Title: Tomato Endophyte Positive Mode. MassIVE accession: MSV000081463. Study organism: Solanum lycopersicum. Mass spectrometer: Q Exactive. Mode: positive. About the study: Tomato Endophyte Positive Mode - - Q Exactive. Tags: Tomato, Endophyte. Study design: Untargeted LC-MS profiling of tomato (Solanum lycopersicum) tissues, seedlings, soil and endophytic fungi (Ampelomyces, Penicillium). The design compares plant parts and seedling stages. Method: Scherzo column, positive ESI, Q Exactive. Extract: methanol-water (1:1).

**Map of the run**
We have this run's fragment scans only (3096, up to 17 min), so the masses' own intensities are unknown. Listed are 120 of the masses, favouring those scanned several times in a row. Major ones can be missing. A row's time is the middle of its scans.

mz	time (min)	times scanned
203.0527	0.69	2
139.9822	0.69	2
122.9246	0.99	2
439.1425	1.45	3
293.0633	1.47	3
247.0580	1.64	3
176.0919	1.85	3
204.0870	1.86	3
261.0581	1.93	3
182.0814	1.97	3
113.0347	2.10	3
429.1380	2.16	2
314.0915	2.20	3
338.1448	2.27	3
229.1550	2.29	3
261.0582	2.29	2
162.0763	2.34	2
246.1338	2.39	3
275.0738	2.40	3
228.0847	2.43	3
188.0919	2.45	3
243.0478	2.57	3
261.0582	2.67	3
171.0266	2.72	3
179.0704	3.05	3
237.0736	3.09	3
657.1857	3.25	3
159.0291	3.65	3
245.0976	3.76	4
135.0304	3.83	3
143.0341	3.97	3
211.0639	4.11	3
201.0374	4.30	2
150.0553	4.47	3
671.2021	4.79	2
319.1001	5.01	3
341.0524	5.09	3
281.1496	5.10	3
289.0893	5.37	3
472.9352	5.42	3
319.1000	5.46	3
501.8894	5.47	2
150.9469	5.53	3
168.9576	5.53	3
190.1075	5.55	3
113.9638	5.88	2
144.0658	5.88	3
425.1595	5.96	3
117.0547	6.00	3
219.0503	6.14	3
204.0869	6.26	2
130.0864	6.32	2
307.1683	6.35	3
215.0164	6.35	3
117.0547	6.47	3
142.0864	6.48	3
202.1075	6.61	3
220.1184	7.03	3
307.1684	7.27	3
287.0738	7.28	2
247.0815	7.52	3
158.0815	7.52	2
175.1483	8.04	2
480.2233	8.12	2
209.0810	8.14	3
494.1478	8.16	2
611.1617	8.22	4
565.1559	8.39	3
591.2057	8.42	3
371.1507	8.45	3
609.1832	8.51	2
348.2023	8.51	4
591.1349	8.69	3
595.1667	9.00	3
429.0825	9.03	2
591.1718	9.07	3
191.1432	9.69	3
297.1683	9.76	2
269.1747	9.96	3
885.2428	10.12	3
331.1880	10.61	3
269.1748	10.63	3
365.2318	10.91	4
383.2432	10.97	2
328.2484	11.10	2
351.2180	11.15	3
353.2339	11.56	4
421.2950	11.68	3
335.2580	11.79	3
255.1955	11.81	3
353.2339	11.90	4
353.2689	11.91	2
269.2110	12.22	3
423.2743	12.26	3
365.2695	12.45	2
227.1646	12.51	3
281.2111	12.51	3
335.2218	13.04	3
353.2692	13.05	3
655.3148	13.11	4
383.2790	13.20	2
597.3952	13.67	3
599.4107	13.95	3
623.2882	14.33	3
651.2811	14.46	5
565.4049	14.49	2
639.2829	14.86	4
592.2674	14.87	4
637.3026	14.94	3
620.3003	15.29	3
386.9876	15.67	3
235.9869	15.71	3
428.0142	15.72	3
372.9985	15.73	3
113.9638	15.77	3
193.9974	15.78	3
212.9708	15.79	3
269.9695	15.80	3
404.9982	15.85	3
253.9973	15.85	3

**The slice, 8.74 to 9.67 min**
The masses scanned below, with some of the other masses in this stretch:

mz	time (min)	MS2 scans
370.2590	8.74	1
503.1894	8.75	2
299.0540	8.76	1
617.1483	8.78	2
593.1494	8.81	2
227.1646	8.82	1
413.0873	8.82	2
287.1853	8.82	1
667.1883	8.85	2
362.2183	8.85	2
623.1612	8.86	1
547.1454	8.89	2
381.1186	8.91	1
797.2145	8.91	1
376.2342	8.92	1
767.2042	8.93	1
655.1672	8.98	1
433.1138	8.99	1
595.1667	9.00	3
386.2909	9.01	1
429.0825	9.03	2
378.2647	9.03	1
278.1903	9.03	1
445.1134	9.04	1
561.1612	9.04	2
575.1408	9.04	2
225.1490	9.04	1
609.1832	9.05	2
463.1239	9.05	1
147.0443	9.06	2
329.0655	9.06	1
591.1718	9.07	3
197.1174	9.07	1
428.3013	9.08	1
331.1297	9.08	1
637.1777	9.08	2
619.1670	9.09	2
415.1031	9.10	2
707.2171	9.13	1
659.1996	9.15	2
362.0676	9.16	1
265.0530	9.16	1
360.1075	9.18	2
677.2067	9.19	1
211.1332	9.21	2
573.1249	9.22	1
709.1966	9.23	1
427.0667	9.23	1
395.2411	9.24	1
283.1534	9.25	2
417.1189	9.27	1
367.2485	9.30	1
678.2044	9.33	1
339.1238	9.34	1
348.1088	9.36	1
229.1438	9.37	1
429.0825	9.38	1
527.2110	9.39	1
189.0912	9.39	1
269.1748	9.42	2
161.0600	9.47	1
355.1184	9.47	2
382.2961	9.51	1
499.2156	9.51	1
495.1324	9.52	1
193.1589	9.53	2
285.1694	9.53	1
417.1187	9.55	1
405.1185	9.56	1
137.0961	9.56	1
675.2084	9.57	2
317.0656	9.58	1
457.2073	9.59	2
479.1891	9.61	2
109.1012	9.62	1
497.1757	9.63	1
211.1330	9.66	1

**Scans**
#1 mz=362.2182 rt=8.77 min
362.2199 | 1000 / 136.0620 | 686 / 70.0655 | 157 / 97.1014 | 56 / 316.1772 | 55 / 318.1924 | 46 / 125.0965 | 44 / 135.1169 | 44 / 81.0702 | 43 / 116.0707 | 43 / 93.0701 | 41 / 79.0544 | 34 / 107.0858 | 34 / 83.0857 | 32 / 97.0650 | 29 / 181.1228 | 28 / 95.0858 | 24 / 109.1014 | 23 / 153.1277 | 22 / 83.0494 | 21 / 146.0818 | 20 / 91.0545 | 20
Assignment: Small ions: 136.0620 C5H6N5+, 135.1169 C10H15+, 125.0965 C8H13O+, 116.0707 C5H10NO2+, 97.1014 C7H13+, 93.0701 C7H9+, 81.0702 C6H9+, 70.0655 C4H8N+. Possible markers: 136.0620 (protonated adenine), 70.0655 (proline immonium).

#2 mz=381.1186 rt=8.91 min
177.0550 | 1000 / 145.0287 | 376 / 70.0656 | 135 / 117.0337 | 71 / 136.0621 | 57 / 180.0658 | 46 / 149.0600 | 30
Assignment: Small ions: 136.0621 C5H6N5+, 70.0656 C4H8N+.

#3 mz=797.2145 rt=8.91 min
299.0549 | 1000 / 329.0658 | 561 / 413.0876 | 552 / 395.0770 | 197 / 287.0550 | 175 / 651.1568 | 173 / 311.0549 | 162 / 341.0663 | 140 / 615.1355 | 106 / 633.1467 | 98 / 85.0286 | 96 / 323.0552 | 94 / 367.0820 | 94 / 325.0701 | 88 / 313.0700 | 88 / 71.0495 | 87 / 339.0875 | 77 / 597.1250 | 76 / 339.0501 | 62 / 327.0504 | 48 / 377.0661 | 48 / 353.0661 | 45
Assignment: C35H41O21+; most likely C35H40O21 as [M+H]+. No structure assigned. (p = 0.96).
Assigned peaks: m/z 71.0495 C4H7O+; m/z 85.0286 C4H5O2+; m/z 287.0550 C15H11O6+; m/z 299.0549 C16H11O6+; m/z 311.0549 C17H11O6+; m/z 313.0700 C17H13O6+; m/z 323.0552 C18H11O6+; m/z 325.0701 C18H13O6+; m/z 327.0504 C17H11O7+; m/z 329.0658 C17H13O7+; m/z 339.0501 C18H11O7+; m/z 339.0875 C19H15O6+; m/z 341.0663 C18H13O7+; m/z 353.0661 C19H13O7+; m/z 367.0820 C20H15O7+; m/z 377.0661 C21H13O7+; m/z 395.0770 C21H15O8+; m/z 413.0876 C21H17O9+; m/z 615.1355 C29H27O15+; m/z 633.1467 C29H29O16+; m/z 651.1568 C29H31O17+

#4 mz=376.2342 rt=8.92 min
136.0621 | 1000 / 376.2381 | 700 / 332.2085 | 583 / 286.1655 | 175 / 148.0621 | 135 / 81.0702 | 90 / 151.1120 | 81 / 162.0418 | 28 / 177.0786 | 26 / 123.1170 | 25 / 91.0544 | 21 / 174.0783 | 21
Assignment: Small ions: 151.1120 C10H15O+, 148.0621 C6H6N5+, 136.0621 C5H6N5+, 81.0702 C6H9+. Possible markers: 136.0621 (protonated adenine). Formula candidates: C19H30N5O3+ 0.20.

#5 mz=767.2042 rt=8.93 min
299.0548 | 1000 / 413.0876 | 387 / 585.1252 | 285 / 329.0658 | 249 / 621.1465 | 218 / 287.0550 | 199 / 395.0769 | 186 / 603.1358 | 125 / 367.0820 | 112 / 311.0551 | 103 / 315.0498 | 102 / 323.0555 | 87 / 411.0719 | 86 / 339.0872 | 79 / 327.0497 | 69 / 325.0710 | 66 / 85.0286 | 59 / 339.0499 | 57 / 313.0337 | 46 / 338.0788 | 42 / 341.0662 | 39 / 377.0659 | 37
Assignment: C34H39O20+; most likely C34H38O20 as [M+H]+. No structure assigned. (p = 0.94). Likely class: Flavonoids.
Assigned peaks: m/z 85.0286 C4H5O2+; m/z 287.0550 C15H11O6+; m/z 299.0548 C16H11O6+; m/z 311.0551 C17H11O6+; m/z 313.0337 C16H9O7+; m/z 315.0498 C16H11O7+; m/z 323.0555 C18H11O6+; m/z 325.0710 C18H13O6+; m/z 327.0497 C17H11O7+; m/z 329.0658 C17H13O7+; m/z 339.0499 C18H11O7+; m/z 339.0872 C19H15O6+; m/z 367.0820 C20H15O7+; m/z 395.0769 C21H15O8+; m/z 411.0719 C21H15O9+; m/z 413.0876 C21H17O9+; m/z 585.1252 C28H25O14+; m/z 603.1358 C28H27O15+; m/z 621.1465 C28H29O16+

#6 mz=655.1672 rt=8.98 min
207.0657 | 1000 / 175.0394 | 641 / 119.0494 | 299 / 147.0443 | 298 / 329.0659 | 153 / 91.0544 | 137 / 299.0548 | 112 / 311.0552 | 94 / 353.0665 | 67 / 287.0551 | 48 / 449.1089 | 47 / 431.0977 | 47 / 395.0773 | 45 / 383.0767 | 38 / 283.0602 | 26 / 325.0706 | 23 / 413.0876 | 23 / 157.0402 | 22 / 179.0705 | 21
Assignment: C32H31O15+; most likely C32H30O15 as [M+H]+. No structure assigned. (p = 0.97).
Assigned peaks: m/z 91.0544 C7H7+; m/z 119.0494 C8H7O+; m/z 147.0443 C9H7O2+; m/z 175.0394 C10H7O3+; m/z 207.0657 C11H11O4+; m/z 287.0551 C15H11O6+; m/z 299.0548 C16H11O6+; m/z 311.0552 C17H11O6+; m/z 329.0659 C17H13O7+; m/z 353.0665 C19H13O7+; m/z 395.0773 C21H15O8+; m/z 431.0977 C21H19O10+; m/z 449.1089 C21H21O11+
Structure candidates for C32H30O15 [M+H]+, most likely first: COc1cc(C=CC(=O)OC2C(c3c(O)cc4oc(-c5ccc(O)c(O)c5)cc(=O)c4c3O)OC(CO)C(O)C2O)cc(OC)c1O (in silico) (0.16); COc1cc(C=CC(=O)Oc2cc3oc(-c4ccc(O)c(O)c4)cc(=O)c3c(O)c2C2OC(CO)C(O)C(O)C2O)cc(OC)c1O (in silico) (0.05); something else (0.79)

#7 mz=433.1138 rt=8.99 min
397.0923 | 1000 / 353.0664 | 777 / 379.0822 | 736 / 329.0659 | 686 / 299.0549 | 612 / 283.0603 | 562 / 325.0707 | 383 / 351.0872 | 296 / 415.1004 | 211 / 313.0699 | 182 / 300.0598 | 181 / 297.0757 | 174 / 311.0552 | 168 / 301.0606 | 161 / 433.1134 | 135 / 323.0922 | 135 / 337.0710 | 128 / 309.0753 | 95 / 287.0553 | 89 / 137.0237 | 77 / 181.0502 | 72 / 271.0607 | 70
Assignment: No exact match. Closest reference: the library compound, O=C1c2c(O)cc(O)cc2OC(c2ccc(O)c(OC3OC(CO)C(O)C(O)C3O)c2)C1O ([M+H-H2O]+ 449.1078), shifted by -15.9949 (-O). Ion formula C21H21O10+. The scaffold is a hypothesis.
Assigned peaks: m/z 137.0237 C7H5O3+; m/z 271.0607 C15H11O5+; m/z 283.0603 C16H11O5+; m/z 287.0553 C15H11O6+; m/z 297.0757 C17H13O5+; m/z 299.0549 C16H11O6+; m/z 309.0753 C18H13O5+; m/z 311.0552 C17H11O6+; m/z 323.0922 C19H15O5+; m/z 325.0707 C18H13O6+; m/z 329.0659 C17H13O7+; m/z 337.0710 C19H13O6+; m/z 351.0872 C20H15O6+; m/z 353.0664 C19H13O7+; m/z 379.0822 C21H15O7+ (3 H2O lost); m/z 397.0923 C21H17O8+ (2 H2O lost); m/z 433.1134 C21H21O10+ (precursor)

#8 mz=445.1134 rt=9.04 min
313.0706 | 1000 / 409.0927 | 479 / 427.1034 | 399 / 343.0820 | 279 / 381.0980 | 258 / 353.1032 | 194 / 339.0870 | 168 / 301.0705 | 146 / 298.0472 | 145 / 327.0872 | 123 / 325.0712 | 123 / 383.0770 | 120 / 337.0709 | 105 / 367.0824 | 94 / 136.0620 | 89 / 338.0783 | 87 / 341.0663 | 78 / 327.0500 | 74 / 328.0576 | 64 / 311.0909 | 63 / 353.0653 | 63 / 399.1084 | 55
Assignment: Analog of Isoscoparin (COc1cc(-c2cc(=O)c3c(O)c(C4OC(CO)C(O)C(O)C4O)c(O)cc3o2)ccc1O); mass difference -18.0106, -H2O. Ion formula C22H21O10+. The formula is firmer than the structure.
Assigned peaks: m/z 298.0472 C16H10O6+•; m/z 301.0705 C16H13O6+; m/z 311.0909 C18H15O5+; m/z 313.0706 C17H13O6+; m/z 325.0712 C18H13O6+; m/z 327.0872 C18H15O6+; m/z 337.0709 C19H13O6+; m/z 339.0870 C19H15O6+; m/z 343.0820 C18H15O7+; m/z 353.1032 C20H17O6+ (C2H4O4 lost); m/z 367.0824 C20H15O7+ (C2H6O3 lost); m/z 381.0980 C21H17O7+ (CH2O2 + H2O lost); m/z 409.0927 C22H17O8+ (2 H2O lost); m/z 427.1034 C22H19O9+ (H2O lost)

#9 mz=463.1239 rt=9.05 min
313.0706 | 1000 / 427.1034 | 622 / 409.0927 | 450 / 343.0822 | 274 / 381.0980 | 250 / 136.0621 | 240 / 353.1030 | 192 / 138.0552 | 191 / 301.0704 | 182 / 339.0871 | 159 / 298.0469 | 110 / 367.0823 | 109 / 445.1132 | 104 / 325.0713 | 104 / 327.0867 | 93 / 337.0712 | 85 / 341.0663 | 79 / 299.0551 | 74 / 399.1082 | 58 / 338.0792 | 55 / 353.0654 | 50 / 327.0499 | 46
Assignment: Composition C22H23O11+; not identified further. (p = 1.00).
Assigned peaks: m/z 298.0469 C16H10O6+•; m/z 299.0551 C16H11O6+; m/z 301.0704 C16H13O6+; m/z 313.0706 C17H13O6+; m/z 325.0713 C18H13O6+; m/z 327.0499 C17H11O7+; m/z 327.0867 C18H15O6+; m/z 337.0712 C19H13O6+; m/z 339.0871 C19H15O6+; m/z 341.0663 C18H13O7+; m/z 343.0822 C18H15O7+; m/z 353.0654 C19H13O7+; m/z 353.1030 C20H17O6+; m/z 367.0823 C20H15O7+; m/z 381.0980 C21H17O7+; m/z 399.1082 C21H19O8+ (CH2O2 + H2O lost); m/z 409.0927 C22H17O8+ (3 H2O lost); m/z 427.1034 C22H19O9+ (2 H2O lost); m/z 445.1132 C22H21O10+ (H2O lost)

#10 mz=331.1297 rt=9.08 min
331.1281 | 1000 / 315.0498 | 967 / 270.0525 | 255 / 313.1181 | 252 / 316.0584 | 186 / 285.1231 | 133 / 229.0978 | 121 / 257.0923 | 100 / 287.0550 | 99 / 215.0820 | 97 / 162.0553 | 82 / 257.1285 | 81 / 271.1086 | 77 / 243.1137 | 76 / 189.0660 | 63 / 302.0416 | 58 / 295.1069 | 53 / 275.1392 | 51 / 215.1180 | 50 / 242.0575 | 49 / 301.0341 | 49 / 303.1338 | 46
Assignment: Likely metal adduct ion. (p = 0.62)

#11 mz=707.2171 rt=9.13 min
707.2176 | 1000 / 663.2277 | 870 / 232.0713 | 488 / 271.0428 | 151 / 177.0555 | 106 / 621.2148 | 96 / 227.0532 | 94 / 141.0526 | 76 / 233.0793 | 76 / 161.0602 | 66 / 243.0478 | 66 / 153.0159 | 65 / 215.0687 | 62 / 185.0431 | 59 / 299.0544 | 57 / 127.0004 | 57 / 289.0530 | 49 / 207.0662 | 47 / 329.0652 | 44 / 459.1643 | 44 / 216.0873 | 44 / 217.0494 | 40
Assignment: C31H40NaO17+; most likely C31H40O17 as [M+Na]+. No structure assigned. (p = 0.99).
Assigned peaks: m/z 127.0004 C3H4NaO4+; m/z 141.0526 C5H10NaO3+; m/z 153.0159 C5H6NaO4+; m/z 161.0602 C10H9O2+; m/z 177.0555 C10H9O3+; m/z 185.0431 C6H10NaO5+; m/z 207.0662 C11H11O4+; m/z 215.0687 C11H12NaO3+; m/z 217.0494 C12H9O4+; m/z 227.0532 C8H12NaO6+; m/z 232.0713 C11H13NaO4+•; m/z 233.0793 C11H14NaO4+; m/z 243.0478 C8H12NaO7+; m/z 271.0428 C9H12NaO8+; m/z 289.0530 C9H14NaO9+; m/z 299.0544 C16H11O6+; m/z 329.0652 C17H13O7+; m/z 621.2148 C28H38NaO14+ (C3H2O3 lost); m/z 663.2277 C30H40NaO15+ (CO2 lost); m/z 707.2176 C31H40NaO17+ (precursor)

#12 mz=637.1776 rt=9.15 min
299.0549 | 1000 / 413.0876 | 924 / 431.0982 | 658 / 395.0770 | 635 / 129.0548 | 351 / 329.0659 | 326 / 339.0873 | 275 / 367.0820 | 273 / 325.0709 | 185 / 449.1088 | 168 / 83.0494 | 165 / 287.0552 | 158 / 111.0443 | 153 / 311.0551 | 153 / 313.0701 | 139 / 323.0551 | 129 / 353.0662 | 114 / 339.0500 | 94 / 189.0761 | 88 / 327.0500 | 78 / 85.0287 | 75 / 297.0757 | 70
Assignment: C29H33O16+; most likely C29H32O16 as [M+H]+. No structure assigned. (p = 0.98).
Assigned peaks: m/z 83.0494 C5H7O+; m/z 85.0287 C4H5O2+; m/z 111.0443 C6H7O2+; m/z 129.0548 C6H9O3+; m/z 189.0761 C8H13O5+; m/z 287.0552 C15H11O6+; m/z 297.0757 C17H13O5+; m/z 299.0549 C16H11O6+; m/z 311.0551 C17H11O6+; m/z 313.0701 C17H13O6+; m/z 323.0551 C18H11O6+; m/z 325.0709 C18H13O6+; m/z 327.0500 C17H11O7+; m/z 329.0659 C17H13O7+; m/z 339.0500 C18H11O7+; m/z 339.0873 C19H15O6+; m/z 353.0662 C19H13O7+; m/z 367.0820 C20H15O7+; m/z 395.0770 C21H15O8+; m/z 413.0876 C21H17O9+; m/z 431.0982 C21H19O10+; m/z 449.1088 C21H21O11+

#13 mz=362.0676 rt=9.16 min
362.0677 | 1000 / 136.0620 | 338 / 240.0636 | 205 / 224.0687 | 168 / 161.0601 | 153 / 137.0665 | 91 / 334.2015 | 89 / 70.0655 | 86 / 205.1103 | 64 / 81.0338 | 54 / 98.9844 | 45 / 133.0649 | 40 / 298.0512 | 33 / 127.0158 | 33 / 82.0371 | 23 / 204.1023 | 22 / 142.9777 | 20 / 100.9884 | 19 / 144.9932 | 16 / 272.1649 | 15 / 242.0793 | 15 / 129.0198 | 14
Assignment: Small ions: 136.0620 C5H6N5+, 81.0338 C5H5O+, 70.0655 C4H8N+. Possible markers: 136.0620 (protonated adenine), 70.0655 (proline immonium).

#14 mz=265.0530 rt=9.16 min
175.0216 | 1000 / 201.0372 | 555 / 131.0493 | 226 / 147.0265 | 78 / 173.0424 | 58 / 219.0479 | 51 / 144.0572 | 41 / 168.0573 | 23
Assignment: C13H13O4S+; most likely C13H12O4S as [M+H]+. No structure assigned. (p = 1.00).
Assigned peaks: m/z 131.0493 C9H7O+; m/z 147.0265 C9H7S+; m/z 173.0424 C11H9S+ (C2H4O4 lost); m/z 175.0216 C10H7OS+ (C3H6O3 lost); m/z 201.0372 C12H9OS+ (CH2O2 + H2O lost); m/z 219.0479 C12H11O2S+ (CH2O2 lost)

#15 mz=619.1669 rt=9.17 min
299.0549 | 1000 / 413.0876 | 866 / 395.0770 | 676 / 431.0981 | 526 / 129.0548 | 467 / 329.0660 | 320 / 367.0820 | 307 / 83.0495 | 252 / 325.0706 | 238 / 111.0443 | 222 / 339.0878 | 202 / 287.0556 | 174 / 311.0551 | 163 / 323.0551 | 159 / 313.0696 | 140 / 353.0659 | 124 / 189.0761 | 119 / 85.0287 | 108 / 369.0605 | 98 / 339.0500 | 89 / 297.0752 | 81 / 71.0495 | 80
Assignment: Elutes with scan 12, and the two masses fit one molecule, C29H32O16, as [M+H]+ there and [M+H-H2O]+ here. So this ion is probably C29H31O15+.
Assigned peaks: m/z 71.0495 C4H7O+; m/z 83.0495 C5H7O+; m/z 85.0287 C4H5O2+; m/z 111.0443 C6H7O2+; m/z 129.0548 C6H9O3+; m/z 189.0761 C8H13O5+; m/z 287.0556 C15H11O6+; m/z 297.0752 C17H13O5+; m/z 299.0549 C16H11O6+; m/z 311.0551 C17H11O6+; m/z 323.0551 C18H11O6+; m/z 325.0706 C18H13O6+; m/z 329.0660 C17H13O7+; m/z 339.0500 C18H11O7+; m/z 339.0878 C19H15O6+; m/z 353.0659 C19H13O7+; m/z 367.0820 C20H15O7+; m/z 369.0605 C19H13O8+; m/z 395.0770 C21H15O8+; m/z 413.0876 C21H17O9+; m/z 431.0981 C21H19O10+
Structure candidates for C29H30O15 [M+H]+, most likely first: CC(=O)OC1C(O)C(C)OC(OC2C(=O)C(O)C(C)OC2c2c(O)cc3oc(-c4ccc(O)c(O)c4)cc(=O)c3c2O)C1O (in silico) (0.12); CC(=O)OC1C(C)OC(OC2C(=O)C(O)C(C)OC2c2c(O)cc3oc(-c4ccc(O)c(O)c4)cc(=O)c3c2O)C(O)C1O (in silico) (0.03); something else (0.85)

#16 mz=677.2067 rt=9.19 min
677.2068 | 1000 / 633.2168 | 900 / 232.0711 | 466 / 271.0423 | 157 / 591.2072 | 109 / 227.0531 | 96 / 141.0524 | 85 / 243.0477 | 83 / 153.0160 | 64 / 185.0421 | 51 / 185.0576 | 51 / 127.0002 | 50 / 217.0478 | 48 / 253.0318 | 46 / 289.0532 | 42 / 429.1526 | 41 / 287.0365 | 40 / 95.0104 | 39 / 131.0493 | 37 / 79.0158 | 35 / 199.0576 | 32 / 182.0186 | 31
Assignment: C30H38NaO16+; most likely C30H38O16 as [M+Na]+. No structure assigned. (p = 0.96).
Assigned peaks: m/z 95.0104 C3H4NaO2+; m/z 127.0002 C3H4NaO4+; m/z 131.0493 C9H7O+; m/z 141.0524 C5H10NaO3+; m/z 153.0160 C5H6NaO4+; m/z 185.0421 C6H10NaO5+; m/z 185.0576 C10H10NaO2+; m/z 217.0478 C10H10NaO4+; m/z 227.0531 C8H12NaO6+; m/z 232.0711 C11H13NaO4+•; m/z 243.0477 C8H12NaO7+; m/z 253.0318 C9H10NaO7+; m/z 271.0423 C9H12NaO8+; m/z 289.0532 C9H14NaO9+; m/z 429.1526 C21H26NaO8+; m/z 633.2168 C29H38NaO14+ (CO2 lost); m/z 677.2068 C30H38NaO16+ (precursor)

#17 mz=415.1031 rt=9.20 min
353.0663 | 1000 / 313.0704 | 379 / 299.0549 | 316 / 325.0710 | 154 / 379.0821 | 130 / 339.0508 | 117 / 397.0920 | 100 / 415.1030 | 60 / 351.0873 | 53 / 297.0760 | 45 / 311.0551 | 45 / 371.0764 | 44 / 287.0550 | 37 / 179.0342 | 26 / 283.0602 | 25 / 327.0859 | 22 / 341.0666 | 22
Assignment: Composition C21H19O9+; not identified further. (p = 1.00). Likely class: Flavonoids.
Assigned peaks: m/z 297.0760 C17H13O5+; m/z 299.0549 C16H11O6+; m/z 311.0551 C17H11O6+; m/z 313.0704 C17H13O6+; m/z 325.0710 C18H13O6+ (C3H6O3 lost); m/z 339.0508 C18H11O7+ (C3H8O2 lost); m/z 351.0873 C20H15O6+ (CH2O2 + H2O lost); m/z 353.0663 C19H13O7+ (C2H6O2 lost); m/z 371.0764 C19H15O8+ (C2H4O lost); m/z 379.0821 C21H15O7+ (2 H2O lost); m/z 397.0920 C21H17O8+ (H2O lost); m/z 415.1030 C21H19O9+ (precursor)

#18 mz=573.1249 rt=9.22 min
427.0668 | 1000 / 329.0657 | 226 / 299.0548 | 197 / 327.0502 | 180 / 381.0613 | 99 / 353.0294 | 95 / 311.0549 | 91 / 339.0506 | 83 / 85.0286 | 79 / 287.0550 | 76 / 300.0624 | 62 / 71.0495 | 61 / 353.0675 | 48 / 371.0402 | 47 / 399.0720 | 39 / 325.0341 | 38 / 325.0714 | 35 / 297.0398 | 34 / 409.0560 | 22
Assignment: C27H25O14+; most likely C27H24O14 as [M+H]+. No structure assigned. (p = 0.96). Likely class: Flavonoids.
Assigned peaks: m/z 71.0495 C4H7O+; m/z 85.0286 C4H5O2+; m/z 287.0550 C15H11O6+; m/z 299.0548 C16H11O6+; m/z 311.0549 C17H11O6+; m/z 327.0502 C17H11O7+; m/z 329.0657 C17H13O7+; m/z 339.0506 C18H11O7+; m/z 353.0675 C19H13O7+; m/z 371.0402 C18H11O9+; m/z 381.0613 C20H13O8+; m/z 427.0668 C21H15O10+

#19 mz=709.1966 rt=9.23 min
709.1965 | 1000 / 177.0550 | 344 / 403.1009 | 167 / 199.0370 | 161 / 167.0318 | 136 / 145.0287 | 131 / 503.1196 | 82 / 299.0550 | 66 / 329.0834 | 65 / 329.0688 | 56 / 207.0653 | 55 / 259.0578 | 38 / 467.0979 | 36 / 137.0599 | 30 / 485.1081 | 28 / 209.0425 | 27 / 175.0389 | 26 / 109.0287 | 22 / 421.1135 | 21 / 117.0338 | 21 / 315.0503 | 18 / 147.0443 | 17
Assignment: C30H38NaO18+; most likely C30H38O18 as [M+Na]+. No structure assigned. (p = 0.93). Likely class: Carboxylic acids and derivatives.
Assigned peaks: m/z 109.0287 C6H5O2+; m/z 117.0338 C8H5O+; m/z 137.0599 C8H9O2+; m/z 145.0287 C9H5O2+; m/z 147.0443 C9H7O2+; m/z 167.0318 C6H8NaO4+; m/z 175.0389 C10H7O3+; m/z 177.0550 C10H9O3+; m/z 199.0370 C10H8NaO3+; m/z 207.0653 C11H11O4+; m/z 209.0425 C8H10NaO5+; m/z 259.0578 C12H12NaO5+; m/z 299.0550 C16H11O6+; m/z 315.0503 C16H11O7+; m/z 329.0688 C8H18NaO12+; m/z 403.1009 C18H20NaO9+; m/z 421.1135 C20H21O10+; m/z 485.1081 C22H22NaO11+; m/z 503.1196 C24H23O12+; m/z 709.1965 C30H38NaO18+ (precursor)

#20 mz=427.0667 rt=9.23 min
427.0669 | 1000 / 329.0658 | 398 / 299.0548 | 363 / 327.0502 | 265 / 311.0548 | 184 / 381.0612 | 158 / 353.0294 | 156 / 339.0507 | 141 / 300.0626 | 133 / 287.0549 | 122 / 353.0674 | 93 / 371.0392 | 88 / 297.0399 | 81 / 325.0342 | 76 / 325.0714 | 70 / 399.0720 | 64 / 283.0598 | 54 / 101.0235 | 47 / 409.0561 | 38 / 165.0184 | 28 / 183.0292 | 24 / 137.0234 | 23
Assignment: Composition C21H15O10+; not identified further. (p = 1.00).
Assigned peaks: m/z 101.0235 C4H5O3+; m/z 137.0234 C7H5O3+; m/z 165.0184 C8H5O4+; m/z 183.0292 C8H7O5+; m/z 283.0598 C16H11O5+; m/z 287.0549 C15H11O6+; m/z 297.0399 C16H9O6+; m/z 299.0548 C16H11O6+; m/z 300.0626 C16H12O6+•; m/z 311.0548 C17H11O6+; m/z 325.0342 C17H9O7+; m/z 325.0714 C18H13O6+; m/z 327.0502 C17H11O7+; m/z 329.0658 C17H13O7+ (C4H2O3 lost); m/z 339.0507 C18H11O7+ (C3H4O3 lost); m/z 353.0674 C19H13O7+ (C2H2O3 lost); m/z 371.0392 C18H11O9+ (C3H4O lost); m/z 381.0612 C20H13O8+ (CH2O2 lost); m/z 399.0720 C20H15O9+ (CO lost); m/z 409.0561 C21H13O9+ (H2O lost); m/z 427.0669 C21H15O10+ (precursor)

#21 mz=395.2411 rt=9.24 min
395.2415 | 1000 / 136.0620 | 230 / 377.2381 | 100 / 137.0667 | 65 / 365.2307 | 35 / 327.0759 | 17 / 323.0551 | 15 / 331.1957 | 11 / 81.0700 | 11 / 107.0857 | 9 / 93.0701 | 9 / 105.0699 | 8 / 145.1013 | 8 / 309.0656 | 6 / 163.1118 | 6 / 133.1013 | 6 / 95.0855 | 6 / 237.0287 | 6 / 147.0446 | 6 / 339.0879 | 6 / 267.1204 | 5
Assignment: Losses from the precursor: CH2O to 365.2307. Small ions: 136.0620 C5H6N5+. Possible markers: 136.0620 (protonated adenine).

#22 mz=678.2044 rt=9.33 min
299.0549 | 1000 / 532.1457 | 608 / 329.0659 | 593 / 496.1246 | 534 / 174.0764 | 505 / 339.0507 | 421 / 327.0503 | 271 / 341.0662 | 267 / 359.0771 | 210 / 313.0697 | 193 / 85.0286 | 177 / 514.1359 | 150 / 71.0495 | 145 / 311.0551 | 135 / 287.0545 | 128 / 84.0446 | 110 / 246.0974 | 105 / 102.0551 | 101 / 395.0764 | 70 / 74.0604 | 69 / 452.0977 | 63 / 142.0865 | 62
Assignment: C31H36NO16+; most likely C31H35NO16 as [M+H]+. No structure assigned. (p = 0.90).
Assigned peaks: m/z 71.0495 C4H7O+; m/z 74.0604 C3H8NO+; m/z 84.0446 C4H6NO+; m/z 85.0286 C4H5O2+; m/z 102.0551 C4H8NO2+; m/z 142.0865 C7H12NO2+; m/z 174.0764 C7H12NO4+; m/z 246.0974 C10H16NO6+; m/z 287.0545 C15H11O6+; m/z 299.0549 C16H11O6+; m/z 311.0551 C17H11O6+; m/z 327.0503 C17H11O7+; m/z 329.0659 C17H13O7+; m/z 339.0507 C18H11O7+; m/z 341.0662 C18H13O7+; m/z 359.0771 C18H15O8+; m/z 395.0764 C21H15O8+; m/z 452.0977 C23H18NO9+; m/z 496.1246 C25H22NO10+; m/z 514.1359 C25H24NO11+; m/z 532.1457 C25H26NO12+

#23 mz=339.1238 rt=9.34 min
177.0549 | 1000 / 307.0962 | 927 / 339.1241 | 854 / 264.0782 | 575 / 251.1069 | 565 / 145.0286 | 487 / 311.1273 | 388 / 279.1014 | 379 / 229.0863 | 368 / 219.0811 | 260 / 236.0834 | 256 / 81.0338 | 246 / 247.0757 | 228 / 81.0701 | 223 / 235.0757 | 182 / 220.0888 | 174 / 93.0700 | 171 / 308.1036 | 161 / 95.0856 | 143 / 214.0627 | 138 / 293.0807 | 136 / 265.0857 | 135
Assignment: Composition C20H19O5+; not identified further. (p = 1.00).
Assigned peaks: m/z 81.0338 C5H5O+; m/z 81.0701 C6H9+; m/z 93.0700 C7H9+; m/z 95.0856 C7H11+; m/z 145.0286 C9H5O2+; m/z 177.0549 C10H9O3+; m/z 214.0627 C13H10O3+•; m/z 219.0811 C16H11O+; m/z 220.0888 C16H12O+•; m/z 229.0863 C14H13O3+; m/z 235.0757 C16H11O2+; m/z 236.0834 C16H12O2+•; m/z 247.0757 C17H11O2+ (C3H8O3 lost); m/z 251.1069 C17H15O2+ (C3H4O3 lost); m/z 264.0782 C17H12O3+•; m/z 265.0857 C17H13O3+ (C3H6O2 lost); m/z 279.1014 C18H15O3+ (C2H4O2 lost); m/z 293.0807 C18H13O4+ (C2H6O lost); m/z 307.0962 C19H15O4+ (CH4O lost); m/z 308.1036 C19H16O4+•; m/z 311.1273 C19H19O4+ (CO lost); m/z 339.1241 C20H19O5+ (precursor)

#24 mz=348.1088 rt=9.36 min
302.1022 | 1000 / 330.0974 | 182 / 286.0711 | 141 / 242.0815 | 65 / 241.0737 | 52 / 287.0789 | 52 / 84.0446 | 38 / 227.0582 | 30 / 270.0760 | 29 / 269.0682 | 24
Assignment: C17H18NO7+ fits the precursor's mass; [M+H]+ of C17H17NO7. Structure not assigned.
Assigned peaks: m/z 242.0815 C14H12NO3+; m/z 286.0711 C15H12NO5+ (C2H6O2 lost); m/z 302.1022 C16H16NO5+ (CH2O2 lost); m/z 330.0974 C17H16NO6+ (H2O lost)

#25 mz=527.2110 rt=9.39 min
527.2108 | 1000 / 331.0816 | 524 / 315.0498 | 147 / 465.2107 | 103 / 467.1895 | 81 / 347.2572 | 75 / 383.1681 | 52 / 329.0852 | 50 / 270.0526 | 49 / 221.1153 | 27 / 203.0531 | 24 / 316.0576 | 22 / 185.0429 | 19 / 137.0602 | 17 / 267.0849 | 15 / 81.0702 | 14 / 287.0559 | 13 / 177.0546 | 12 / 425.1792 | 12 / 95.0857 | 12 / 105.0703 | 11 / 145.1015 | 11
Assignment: Losses from the precursor: C2H4O2 to 467.1895. Formula candidates: C29H35O7S+ 0.17.

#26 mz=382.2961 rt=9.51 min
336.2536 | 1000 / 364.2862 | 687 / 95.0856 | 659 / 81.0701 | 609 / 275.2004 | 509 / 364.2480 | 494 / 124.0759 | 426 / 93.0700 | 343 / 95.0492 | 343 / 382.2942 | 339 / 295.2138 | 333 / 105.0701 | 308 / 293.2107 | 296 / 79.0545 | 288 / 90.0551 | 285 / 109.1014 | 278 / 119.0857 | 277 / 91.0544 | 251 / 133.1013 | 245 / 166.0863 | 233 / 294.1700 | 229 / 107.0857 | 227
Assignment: Composition C22H40NO4+; not identified further. A better scan would help confirm this. (p = 0.93).
Assigned peaks: m/z 79.0545 C6H7+; m/z 81.0701 C6H9+; m/z 90.0551 C3H8NO2+; m/z 91.0544 C7H7+; m/z 93.0700 C7H9+; m/z 95.0492 C6H7O+; m/z 95.0856 C7H11+; m/z 105.0701 C8H9+; m/z 107.0857 C8H11+; m/z 109.1014 C8H13+; m/z 119.0857 C9H11+; m/z 124.0759 C7H10NO+; m/z 133.1013 C10H13+; m/z 166.0863 C9H12NO2+; m/z 293.2107 C18H29O3+ (C4H11NO lost); m/z 295.2138 C17H29NO3+•; m/z 336.2536 C20H34NO3+ (C2H6O lost); m/z 364.2862 C22H38NO3+ (H2O lost); m/z 382.2942 C22H40NO4+ (precursor)

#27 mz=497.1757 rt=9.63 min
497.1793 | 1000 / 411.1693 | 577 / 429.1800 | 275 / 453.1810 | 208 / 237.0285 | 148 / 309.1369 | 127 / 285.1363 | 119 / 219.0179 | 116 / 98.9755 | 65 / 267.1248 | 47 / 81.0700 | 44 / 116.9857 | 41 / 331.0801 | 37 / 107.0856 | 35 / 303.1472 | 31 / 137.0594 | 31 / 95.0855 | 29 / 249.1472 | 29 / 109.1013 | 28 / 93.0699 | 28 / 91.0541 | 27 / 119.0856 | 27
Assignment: Small ions: 107.0856 C8H11+, 95.0855 C7H11+, 81.0700 C6H9+.

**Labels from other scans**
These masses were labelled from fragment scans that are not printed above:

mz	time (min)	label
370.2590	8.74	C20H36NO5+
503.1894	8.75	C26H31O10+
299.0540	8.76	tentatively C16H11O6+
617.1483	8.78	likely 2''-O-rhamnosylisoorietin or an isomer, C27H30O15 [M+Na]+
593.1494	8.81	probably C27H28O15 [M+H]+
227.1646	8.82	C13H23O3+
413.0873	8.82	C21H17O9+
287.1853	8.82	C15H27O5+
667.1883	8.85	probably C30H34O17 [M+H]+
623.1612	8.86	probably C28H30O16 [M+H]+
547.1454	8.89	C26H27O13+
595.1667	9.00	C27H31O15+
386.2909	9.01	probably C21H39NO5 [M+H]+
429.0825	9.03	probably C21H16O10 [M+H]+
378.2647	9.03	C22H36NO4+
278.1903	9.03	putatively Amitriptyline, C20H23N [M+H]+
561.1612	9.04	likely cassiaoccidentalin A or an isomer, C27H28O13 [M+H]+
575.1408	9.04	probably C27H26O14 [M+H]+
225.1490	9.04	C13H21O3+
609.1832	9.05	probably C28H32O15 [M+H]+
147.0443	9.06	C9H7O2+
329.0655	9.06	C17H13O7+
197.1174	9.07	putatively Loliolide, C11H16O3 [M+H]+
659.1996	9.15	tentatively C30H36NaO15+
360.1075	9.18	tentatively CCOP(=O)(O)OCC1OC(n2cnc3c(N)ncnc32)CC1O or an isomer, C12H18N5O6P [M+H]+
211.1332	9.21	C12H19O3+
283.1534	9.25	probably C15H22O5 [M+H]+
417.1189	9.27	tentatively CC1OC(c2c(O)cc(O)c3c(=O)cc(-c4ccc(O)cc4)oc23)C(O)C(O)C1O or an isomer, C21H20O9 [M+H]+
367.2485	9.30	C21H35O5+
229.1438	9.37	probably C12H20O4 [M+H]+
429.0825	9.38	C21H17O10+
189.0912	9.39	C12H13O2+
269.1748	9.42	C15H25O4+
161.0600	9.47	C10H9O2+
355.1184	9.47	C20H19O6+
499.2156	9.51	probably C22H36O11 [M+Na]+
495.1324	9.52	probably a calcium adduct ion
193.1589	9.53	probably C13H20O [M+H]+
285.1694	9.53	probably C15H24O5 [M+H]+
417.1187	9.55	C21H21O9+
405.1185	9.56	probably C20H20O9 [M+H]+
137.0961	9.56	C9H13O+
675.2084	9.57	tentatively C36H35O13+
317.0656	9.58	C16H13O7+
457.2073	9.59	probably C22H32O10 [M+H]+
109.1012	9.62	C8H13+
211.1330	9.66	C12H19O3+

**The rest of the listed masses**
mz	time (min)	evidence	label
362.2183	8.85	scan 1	no label
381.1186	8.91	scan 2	no label
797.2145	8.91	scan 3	probably C35H40O21 [M+H]+
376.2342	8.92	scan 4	no label
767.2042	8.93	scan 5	probably C34H38O20 [M+H]+
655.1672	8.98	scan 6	probably C32H30O15 [M+H]+
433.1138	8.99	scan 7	C21H21O10+
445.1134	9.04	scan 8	C22H21O10+
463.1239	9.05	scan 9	C22H23O11+
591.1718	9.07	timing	probably [M+H-H2O]+ of the molecule that gives 609.1832 (C28H32O15)
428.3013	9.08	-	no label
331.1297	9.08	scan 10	probably a metal adduct ion
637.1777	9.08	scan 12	probably C29H32O16 [M+H]+
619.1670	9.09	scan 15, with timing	probably [M+H-H2O]+ of the molecule that gives 637.1777 (C29H32O16)
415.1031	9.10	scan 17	C21H19O9+
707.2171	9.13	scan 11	probably C31H40O17 [M+Na]+
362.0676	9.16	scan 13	no label
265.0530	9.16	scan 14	probably C13H12O4S [M+H]+
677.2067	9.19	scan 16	probably C30H38O16 [M+Na]+
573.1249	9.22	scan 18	probably C27H24O14 [M+H]+
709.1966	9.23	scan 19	probably C30H38O18 [M+Na]+
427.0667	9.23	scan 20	C21H15O10+
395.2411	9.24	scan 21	no label
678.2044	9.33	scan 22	probably C31H35NO16 [M+H]+
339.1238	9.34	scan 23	C20H19O5+
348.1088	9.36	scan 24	probably C17H17NO7 [M+H]+
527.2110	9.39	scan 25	no label
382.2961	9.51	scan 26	probably C22H40NO4+
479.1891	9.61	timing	probably [M+Na]+ of the molecule that gives 457.2073 (C22H32O10)
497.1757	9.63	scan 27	no label

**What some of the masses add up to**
- At 9.05 min, 2 masses probably come from one molecule, C28H32O15: 609.1832 [M+H]+ and 591.1718 [M+H-H2O]+.
- At 9.08 min, 2 masses probably come from one molecule, C29H32O16: 637.1777 [M+H]+ and 619.1670 [M+H-H2O]+.
- At 9.59 min, 2 masses probably come from one molecule, C22H32O10: 457.2073 [M+H]+ and 479.1891 [M+Na]+.